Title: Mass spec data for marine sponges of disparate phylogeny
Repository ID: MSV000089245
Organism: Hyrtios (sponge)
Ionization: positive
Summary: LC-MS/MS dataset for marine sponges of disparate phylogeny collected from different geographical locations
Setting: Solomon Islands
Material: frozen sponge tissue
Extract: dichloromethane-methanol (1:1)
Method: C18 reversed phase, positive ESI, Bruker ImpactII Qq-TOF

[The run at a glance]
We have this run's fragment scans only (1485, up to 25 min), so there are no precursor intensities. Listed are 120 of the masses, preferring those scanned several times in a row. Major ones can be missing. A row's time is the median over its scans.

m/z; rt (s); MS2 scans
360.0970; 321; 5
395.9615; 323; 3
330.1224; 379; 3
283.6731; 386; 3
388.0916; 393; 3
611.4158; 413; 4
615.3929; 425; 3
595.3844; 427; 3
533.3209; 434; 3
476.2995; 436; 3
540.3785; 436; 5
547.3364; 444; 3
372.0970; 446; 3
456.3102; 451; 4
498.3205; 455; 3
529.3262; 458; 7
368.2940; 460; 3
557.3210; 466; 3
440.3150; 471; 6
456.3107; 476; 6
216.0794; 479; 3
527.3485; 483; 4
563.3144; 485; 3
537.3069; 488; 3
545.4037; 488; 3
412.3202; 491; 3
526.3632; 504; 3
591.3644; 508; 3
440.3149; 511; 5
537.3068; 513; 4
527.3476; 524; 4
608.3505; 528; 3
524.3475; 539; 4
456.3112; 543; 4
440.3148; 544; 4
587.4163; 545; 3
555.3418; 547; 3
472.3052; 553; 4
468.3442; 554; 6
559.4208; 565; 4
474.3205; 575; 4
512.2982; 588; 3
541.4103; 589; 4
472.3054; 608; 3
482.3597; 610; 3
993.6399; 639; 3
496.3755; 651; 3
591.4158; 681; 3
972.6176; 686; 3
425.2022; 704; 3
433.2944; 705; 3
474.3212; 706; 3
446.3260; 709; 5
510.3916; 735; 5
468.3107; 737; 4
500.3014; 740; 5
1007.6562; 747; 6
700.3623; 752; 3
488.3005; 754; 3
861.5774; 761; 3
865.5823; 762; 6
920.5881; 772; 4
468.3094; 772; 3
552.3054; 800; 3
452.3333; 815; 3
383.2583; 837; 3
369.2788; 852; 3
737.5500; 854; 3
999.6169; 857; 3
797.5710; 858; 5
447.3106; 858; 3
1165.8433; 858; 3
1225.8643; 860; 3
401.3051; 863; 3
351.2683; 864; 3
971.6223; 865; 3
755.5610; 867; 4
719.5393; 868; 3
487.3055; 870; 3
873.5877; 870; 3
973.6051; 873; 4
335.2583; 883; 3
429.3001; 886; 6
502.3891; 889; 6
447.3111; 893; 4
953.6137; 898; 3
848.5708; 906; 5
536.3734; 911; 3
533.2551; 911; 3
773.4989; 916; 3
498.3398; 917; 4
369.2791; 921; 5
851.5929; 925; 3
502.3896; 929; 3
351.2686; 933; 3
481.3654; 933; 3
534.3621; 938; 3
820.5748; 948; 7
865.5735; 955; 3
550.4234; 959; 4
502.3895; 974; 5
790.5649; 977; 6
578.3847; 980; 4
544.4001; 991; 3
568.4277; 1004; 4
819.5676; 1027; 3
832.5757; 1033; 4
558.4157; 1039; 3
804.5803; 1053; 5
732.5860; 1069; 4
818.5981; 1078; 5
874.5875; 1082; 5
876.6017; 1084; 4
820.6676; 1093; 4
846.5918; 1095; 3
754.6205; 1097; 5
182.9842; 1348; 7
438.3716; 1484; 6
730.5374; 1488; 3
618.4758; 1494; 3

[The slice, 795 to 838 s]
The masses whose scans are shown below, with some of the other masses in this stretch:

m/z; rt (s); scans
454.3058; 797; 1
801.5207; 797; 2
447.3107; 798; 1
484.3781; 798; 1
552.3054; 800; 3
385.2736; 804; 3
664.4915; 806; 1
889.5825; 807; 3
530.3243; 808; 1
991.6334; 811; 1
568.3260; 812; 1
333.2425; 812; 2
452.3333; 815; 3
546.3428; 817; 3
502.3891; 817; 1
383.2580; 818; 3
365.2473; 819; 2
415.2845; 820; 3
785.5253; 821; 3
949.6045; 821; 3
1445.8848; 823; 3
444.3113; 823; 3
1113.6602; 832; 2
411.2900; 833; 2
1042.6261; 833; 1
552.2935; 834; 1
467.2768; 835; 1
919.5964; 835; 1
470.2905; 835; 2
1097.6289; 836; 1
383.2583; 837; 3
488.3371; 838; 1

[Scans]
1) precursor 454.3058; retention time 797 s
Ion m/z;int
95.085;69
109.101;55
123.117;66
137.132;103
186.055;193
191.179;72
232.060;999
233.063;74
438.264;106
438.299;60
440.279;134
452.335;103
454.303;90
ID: By mass alone: 137.132 C10H17+, 123.117 C9H15+, 109.101 C8H13+, 95.085 C7H11+. Formula: undetermined. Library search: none.

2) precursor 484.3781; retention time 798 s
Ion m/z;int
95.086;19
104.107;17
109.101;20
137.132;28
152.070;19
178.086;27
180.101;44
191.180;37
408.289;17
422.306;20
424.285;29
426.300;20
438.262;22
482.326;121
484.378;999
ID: By mass alone: 109.101 C8H13+, 104.107 C5H14NO+, 95.086 C7H11+. Formula: undetermined. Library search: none.

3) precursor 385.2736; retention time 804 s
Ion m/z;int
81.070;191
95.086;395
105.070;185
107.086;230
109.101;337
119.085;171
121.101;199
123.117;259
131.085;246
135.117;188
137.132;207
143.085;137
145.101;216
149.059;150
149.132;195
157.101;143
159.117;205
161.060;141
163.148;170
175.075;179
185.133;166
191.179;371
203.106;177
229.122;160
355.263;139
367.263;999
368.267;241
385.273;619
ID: Ion formula C25H37O3+; adduct and structure open. (p = 1.00).
Peak assignments:
- 385.273 = precursor
- 367.263 = C25H35O2+ (H2O lost)
- 355.263 = C24H35O2+ (CH2O lost)
- 229.122 = C15H17O2+
- 203.106 = C13H15O2+
- 185.133 = C14H17+
- 175.075 = C11H11O2+
- 163.148 = C12H19+
- 161.060 = C10H9O2+
- 159.117 = C12H15+
- 157.101 = C12H13+
- 149.132 = C11H17+
- 149.059 = C9H9O2+
- 145.101 = C11H13+
- 143.085 = C11H11+
- 137.132 = C10H17+
- 135.117 = C10H15+
- 131.085 = C10H11+
- 123.117 = C9H15+
- 121.101 = C9H13+
- 119.085 = C9H11+
- 109.101 = C8H13+
- 107.086 = C8H11+
- 105.070 = C8H9+
- 95.086 = C7H11+
- 81.070 = C6H9+

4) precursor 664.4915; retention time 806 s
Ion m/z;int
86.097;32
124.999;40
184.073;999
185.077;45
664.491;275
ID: Likely formula C35H70NO8P ([M+H]+, ion C35H71NO8P+). (p = 1.00). Likely class: Glycerophospholipids.
Peak assignments:
- 664.491 = precursor
- 184.073 = C5H15NO4P+

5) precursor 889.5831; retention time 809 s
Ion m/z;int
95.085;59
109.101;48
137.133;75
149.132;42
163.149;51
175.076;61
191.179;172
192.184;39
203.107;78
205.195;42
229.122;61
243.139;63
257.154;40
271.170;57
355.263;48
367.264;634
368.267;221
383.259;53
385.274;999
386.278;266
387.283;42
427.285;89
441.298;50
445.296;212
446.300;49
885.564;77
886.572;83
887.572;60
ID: By mass alone: 163.149 C12H19+, 137.133 C10H17+, 95.085 C7H11+. Formula: undetermined. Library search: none.

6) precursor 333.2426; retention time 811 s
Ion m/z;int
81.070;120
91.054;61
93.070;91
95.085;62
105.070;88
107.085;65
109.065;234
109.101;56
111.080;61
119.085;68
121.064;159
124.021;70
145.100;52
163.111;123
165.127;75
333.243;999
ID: Ion formula C21H33O3+; adduct and structure open. (p = 1.00).
Peak assignments:
- 333.243 = precursor
- 165.127 = C11H17O+
- 163.111 = C11H15O+
- 145.100 = C11H13+
- 121.064 = C8H9O+
- 119.085 = C9H11+
- 111.080 = C7H11O+
- 109.101 = C8H13+
- 109.065 = C7H9O+
- 107.085 = C8H11+
- 105.070 = C8H9+
- 95.085 = C7H11+
- 93.070 = C7H9+
- 91.054 = C7H7+
- 81.070 = C6H9+

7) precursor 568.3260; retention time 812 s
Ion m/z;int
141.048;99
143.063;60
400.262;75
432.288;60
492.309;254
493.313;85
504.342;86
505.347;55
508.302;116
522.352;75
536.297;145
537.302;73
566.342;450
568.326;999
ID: Ion formula C31H47NNaO7+; adduct and structure open. This ion alone may not settle the call.

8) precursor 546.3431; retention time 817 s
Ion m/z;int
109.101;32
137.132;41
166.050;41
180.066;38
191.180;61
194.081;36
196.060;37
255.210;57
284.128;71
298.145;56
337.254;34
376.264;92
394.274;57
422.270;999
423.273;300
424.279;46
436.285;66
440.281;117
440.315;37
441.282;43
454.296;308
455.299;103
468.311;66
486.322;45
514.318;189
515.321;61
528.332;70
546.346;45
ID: Ion formula C31H48NO7+; adduct and structure open.

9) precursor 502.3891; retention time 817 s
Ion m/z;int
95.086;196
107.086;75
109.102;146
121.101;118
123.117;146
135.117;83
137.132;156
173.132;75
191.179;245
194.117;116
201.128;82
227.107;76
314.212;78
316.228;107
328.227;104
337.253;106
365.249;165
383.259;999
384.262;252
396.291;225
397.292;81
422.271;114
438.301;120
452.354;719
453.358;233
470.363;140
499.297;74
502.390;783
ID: Tentative composition C31H52NO4+.

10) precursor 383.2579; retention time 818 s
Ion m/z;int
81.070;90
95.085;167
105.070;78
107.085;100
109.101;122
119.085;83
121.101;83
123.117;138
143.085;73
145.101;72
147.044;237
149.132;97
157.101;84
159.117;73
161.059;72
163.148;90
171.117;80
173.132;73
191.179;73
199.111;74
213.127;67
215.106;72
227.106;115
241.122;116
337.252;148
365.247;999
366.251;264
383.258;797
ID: Ion formula C25H35O3+; adduct and structure open. (p = 1.00).
Peak assignments:
- 383.258 = precursor
- 365.247 = C25H33O2+ (H2O lost)
- 337.252 = C24H33O+ (CH2O2 lost)
- 241.122 = C16H17O2+
- 227.106 = C15H15O2+
- 215.106 = C14H15O2+
- 213.127 = C15H17O+
- 199.111 = C14H15O+
- 173.132 = C13H17+
- 171.117 = C13H15+
- 163.148 = C12H19+
- 161.059 = C10H9O2+
- 159.117 = C12H15+
- 157.101 = C12H13+
- 149.132 = C11H17+
- 147.044 = C9H7O2+
- 145.101 = C11H13+
- 143.085 = C11H11+
- 123.117 = C9H15+
- 121.101 = C9H13+
- 119.085 = C9H11+
- 109.101 = C8H13+
- 107.085 = C8H11+
- 105.070 = C8H9+
- 95.085 = C7H11+
- 81.070 = C6H9+

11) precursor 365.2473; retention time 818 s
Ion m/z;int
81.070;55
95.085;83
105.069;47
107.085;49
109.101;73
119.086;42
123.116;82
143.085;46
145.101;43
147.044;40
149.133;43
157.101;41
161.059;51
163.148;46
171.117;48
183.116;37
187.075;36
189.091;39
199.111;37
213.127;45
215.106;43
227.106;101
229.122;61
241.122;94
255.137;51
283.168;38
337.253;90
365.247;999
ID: Ion formula C25H33O2+; adduct and structure open. (p = 0.99).
Peak assignments:
- 365.247 = precursor
- 337.253 = C24H33O+ (CO lost)
- 283.168 = C19H23O2+ (C6H10 lost)
- 255.137 = C17H19O2+
- 241.122 = C16H17O2+
- 229.122 = C15H17O2+
- 227.106 = C15H15O2+
- 215.106 = C14H15O2+
- 213.127 = C15H17O+
- 199.111 = C14H15O+
- 189.091 = C12H13O2+
- 187.075 = C12H11O2+
- 183.116 = C14H15+
- 171.117 = C13H15+
- 163.148 = C12H19+
- 161.059 = C10H9O2+
- 157.101 = C12H13+
- 149.133 = C11H17+
- 147.044 = C9H7O2+
- 145.101 = C11H13+
- 143.085 = C11H11+
- 123.116 = C9H15+
- 119.086 = C9H11+
- 109.101 = C8H13+
- 107.085 = C8H11+
- 105.069 = C8H9+
- 95.085 = C7H11+
- 81.070 = C6H9+

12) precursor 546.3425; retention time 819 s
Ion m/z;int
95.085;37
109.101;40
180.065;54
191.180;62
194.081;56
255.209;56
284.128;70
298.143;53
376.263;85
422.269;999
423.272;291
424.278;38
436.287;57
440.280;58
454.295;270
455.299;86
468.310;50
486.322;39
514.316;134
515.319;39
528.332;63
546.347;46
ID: Tentatively COC1CC2C3(C)CCC4C(C)(C)CCCC4(C)C3CC(OC(C)=O)C2(C)C2=C1C(=O)N(CC(=O)O)C2OC or a related isomer (C31H47NO7, [M+H]+). (p = 0.51). Likely class: Prenol lipids.
Possible structures for C31H47NO7 [M+H]+ (probability):
- COC1CC2C3(C)CCC4C(C)(C)CCCC4(C)C3CC(OC(C)=O)C2(C)C2=C1C(=O)N(CC(=O)O)C2OC 0.39
- none of these 0.61
Peak assignments:
- 546.347 = precursor
- 528.332 = C31H46NO6+ (H2O lost)
- 514.316 = C30H44NO6+ (CH4O lost)
- 468.310 = C29H42NO4+ (C2H6O3 lost)
- 454.295 = C28H40NO4+ (C3H8O3 lost)
- 440.280 = C27H38NO4+
- 436.287 = C28H38NO3+
- 298.143 = C18H20NO3+
- 284.128 = C17H18NO3+
- 255.209 = C19H27+
- 194.081 = C10H12NO3+
- 180.065 = C9H10NO3+
- 109.101 = C8H13+

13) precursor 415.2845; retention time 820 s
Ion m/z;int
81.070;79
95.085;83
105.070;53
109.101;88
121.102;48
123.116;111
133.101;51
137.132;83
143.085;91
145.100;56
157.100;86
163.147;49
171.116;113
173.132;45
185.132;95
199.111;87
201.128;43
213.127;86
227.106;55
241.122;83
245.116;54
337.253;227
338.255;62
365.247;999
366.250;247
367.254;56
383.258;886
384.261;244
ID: Ion formula C26H39O4+; adduct and structure open. (p = 0.98).
Peak assignments:
- 383.258 = C25H35O3+ (CH4O lost)
- 365.247 = C25H33O2+
- 337.253 = C24H33O+ (C2H6O3 lost)
- 245.116 = C15H17O3+
- 241.122 = C16H17O2+
- 227.106 = C15H15O2+
- 213.127 = C15H17O+
- 201.128 = C14H17O+
- 199.111 = C14H15O+
- 185.132 = C14H17+
- 173.132 = C13H17+
- 171.116 = C13H15+
- 163.147 = C12H19+
- 157.100 = C12H13+
- 145.100 = C11H13+
- 143.085 = C11H11+
- 137.132 = C10H17+
- 133.101 = C10H13+
- 123.116 = C9H15+
- 121.102 = C9H13+
- 109.101 = C8H13+
- 105.070 = C8H9+
- 95.085 = C7H11+
- 81.070 = C6H9+

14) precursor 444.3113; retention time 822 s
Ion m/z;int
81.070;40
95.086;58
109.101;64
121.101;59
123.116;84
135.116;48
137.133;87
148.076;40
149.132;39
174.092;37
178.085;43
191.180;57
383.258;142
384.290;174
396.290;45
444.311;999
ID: Ion formula C27H42NO4+; adduct and structure open. (p = 0.99).
Peak assignments:
- 444.311 = precursor
- 396.290 = C26H38NO2+ (CH4O2 lost)
- 384.290 = C25H38NO2+ (C2H4O2 lost)
- 383.258 = C25H35O3+ (C2H7NO lost)
- 178.085 = C10H12NO2+
- 174.092 = C11H12NO+
- 149.132 = C11H17+
- 148.076 = C9H10NO+
- 137.133 = C10H17+
- 135.116 = C10H15+
- 123.116 = C9H15+
- 121.101 = C9H13+
- 109.101 = C8H13+
- 95.086 = C7H11+
- 81.070 = C6H9+

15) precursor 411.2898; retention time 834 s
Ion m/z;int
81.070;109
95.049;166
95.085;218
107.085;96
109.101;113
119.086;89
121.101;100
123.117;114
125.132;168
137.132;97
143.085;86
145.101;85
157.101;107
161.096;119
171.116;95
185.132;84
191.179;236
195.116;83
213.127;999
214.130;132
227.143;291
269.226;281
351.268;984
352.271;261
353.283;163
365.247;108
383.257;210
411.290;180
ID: Ion formula C27H39O3+; adduct and structure open. (p = 0.99).
Peak assignments:
- 411.290 = precursor
- 383.257 = C25H35O3+ (C2H4 lost)
- 365.247 = C25H33O2+ (C2H6O lost)
- 353.283 = C25H37O+ (C2H2O2 lost)
- 351.268 = C25H35O+ (C2H4O2 lost)
- 269.226 = C20H29+
- 227.143 = C16H19O+
- 213.127 = C15H17O+
- 195.116 = C15H15+
- 185.132 = C14H17+
- 171.116 = C13H15+
- 161.096 = C11H13O+
- 157.101 = C12H13+
- 145.101 = C11H13+
- 143.085 = C11H11+
- 137.132 = C10H17+
- 125.132 = C9H17+
- 123.117 = C9H15+
- 121.101 = C9H13+
- 119.086 = C9H11+
- 109.101 = C8H13+
- 107.085 = C8H11+
- 95.085 = C7H11+
- 95.049 = C6H7O+
- 81.070 = C6H9+

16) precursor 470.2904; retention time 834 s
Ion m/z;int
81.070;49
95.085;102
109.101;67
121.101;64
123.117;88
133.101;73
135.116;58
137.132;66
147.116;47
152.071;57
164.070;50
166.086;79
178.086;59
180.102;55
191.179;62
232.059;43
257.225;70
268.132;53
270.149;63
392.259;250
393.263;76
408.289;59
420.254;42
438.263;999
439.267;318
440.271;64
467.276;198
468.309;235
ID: Tentative composition C28H40NO5+. (p = 0.63).
Peak assignments:
- 438.263 = C27H36NO4+ (CH4O lost)
- 420.254 = C27H34NO3+
- 408.289 = C27H38NO2+ (CH2O3 lost)
- 392.259 = C26H34NO2+ (C2H6O3 lost)
- 270.149 = C17H20NO2+
- 268.132 = C17H18NO2+
- 257.225 = C19H29+
- 232.059 = C12H10NO4+
- 180.102 = C10H14NO2+
- 178.086 = C10H12NO2+
- 166.086 = C9H12NO2+
- 164.070 = C9H10NO2+
- 152.071 = C8H10NO2+
- 147.116 = C11H15+
- 137.132 = C10H17+
- 135.116 = C10H15+
- 133.101 = C10H13+
- 123.117 = C9H15+
- 121.101 = C9H13+
- 109.101 = C8H13+
- 95.085 = C7H11+
- 81.070 = C6H9+

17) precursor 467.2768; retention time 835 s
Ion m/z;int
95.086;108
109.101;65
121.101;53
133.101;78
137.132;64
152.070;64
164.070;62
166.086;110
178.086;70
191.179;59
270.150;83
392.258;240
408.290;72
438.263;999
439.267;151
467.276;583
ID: Ion formula C27H40NaO5+; adduct and structure open. This ion alone may not settle the call. Some main peaks are unassigned, so the spectrum may be mixed.

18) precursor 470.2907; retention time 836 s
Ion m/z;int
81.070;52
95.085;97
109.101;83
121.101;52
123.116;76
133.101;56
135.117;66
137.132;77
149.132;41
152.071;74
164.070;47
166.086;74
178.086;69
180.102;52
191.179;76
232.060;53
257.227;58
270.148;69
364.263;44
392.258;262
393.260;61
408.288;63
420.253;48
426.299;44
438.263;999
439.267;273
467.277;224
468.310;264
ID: Tentative composition C28H40NO5+. (p = 0.63).
Peak assignments:
- 438.263 = C27H36NO4+ (CH4O lost)
- 426.299 = C27H40NO3+ (CO2 lost)
- 420.253 = C27H34NO3+
- 408.288 = C27H38NO2+ (CH2O3 lost)
- 392.258 = C26H34NO2+ (C2H6O3 lost)
- 364.263 = C25H34NO+
- 270.148 = C17H20NO2+
- 257.227 = C19H29+
- 232.060 = C12H10NO4+
- 180.102 = C10H14NO2+
- 178.086 = C10H12NO2+
- 166.086 = C9H12NO2+
- 164.070 = C9H10NO2+
- 152.071 = C8H10NO2+
- 149.132 = C11H17+
- 137.132 = C10H17+
- 135.117 = C10H15+
- 133.101 = C10H13+
- 123.116 = C9H15+
- 121.101 = C9H13+
- 109.101 = C8H13+
- 95.085 = C7H11+
- 81.070 = C6H9+

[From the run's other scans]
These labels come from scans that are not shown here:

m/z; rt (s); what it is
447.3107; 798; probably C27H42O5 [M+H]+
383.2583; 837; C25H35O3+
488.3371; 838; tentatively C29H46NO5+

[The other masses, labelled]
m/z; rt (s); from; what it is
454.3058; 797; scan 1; unassigned
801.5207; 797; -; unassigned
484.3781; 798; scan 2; unassigned
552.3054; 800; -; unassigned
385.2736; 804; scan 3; C25H37O3+
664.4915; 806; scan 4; probably C35H70NO8P [M+H]+
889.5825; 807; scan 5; unassigned
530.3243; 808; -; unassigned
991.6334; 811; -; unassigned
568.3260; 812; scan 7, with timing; probably [M+Na]+ of the molecule that gives 546.3428 (C31H47NO7)
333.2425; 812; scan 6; C21H33O3+
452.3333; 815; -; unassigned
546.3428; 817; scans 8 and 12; tentatively COC1CC2C3(C)CCC4C(C)(C)CCCC4(C)C3CC(OC(C)=O)C2(C)C2=C1C(=O)N(CC(=O)O)C2OC or an isomer, C31H47NO7 [M+H]+
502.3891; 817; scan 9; tentatively C31H52NO4+
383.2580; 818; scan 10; C25H35O3+
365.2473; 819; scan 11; C25H33O2+
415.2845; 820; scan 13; C26H39O4+
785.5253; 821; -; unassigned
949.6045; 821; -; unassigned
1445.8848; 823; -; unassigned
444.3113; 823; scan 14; C27H42NO4+
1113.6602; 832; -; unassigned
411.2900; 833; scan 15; C27H39O3+
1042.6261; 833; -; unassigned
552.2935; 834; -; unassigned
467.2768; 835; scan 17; probably C27H40NaO5+ (the spectrum may be mixed)
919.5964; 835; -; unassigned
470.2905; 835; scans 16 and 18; tentatively C28H40NO5+
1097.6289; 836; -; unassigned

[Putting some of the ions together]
- At 817 s, 2 masses probably come from one molecule, tentatively COC1CC2C3(C)CCC4C(C)(C)CCCC4(C)C3CC(OC(C)=O)C2(C)C2=C1C(=O)N(CC(=O)O)C2OC or an isomer (C31H47NO7): 546.3428 [M+H]+ and 568.3260 [M+Na]+.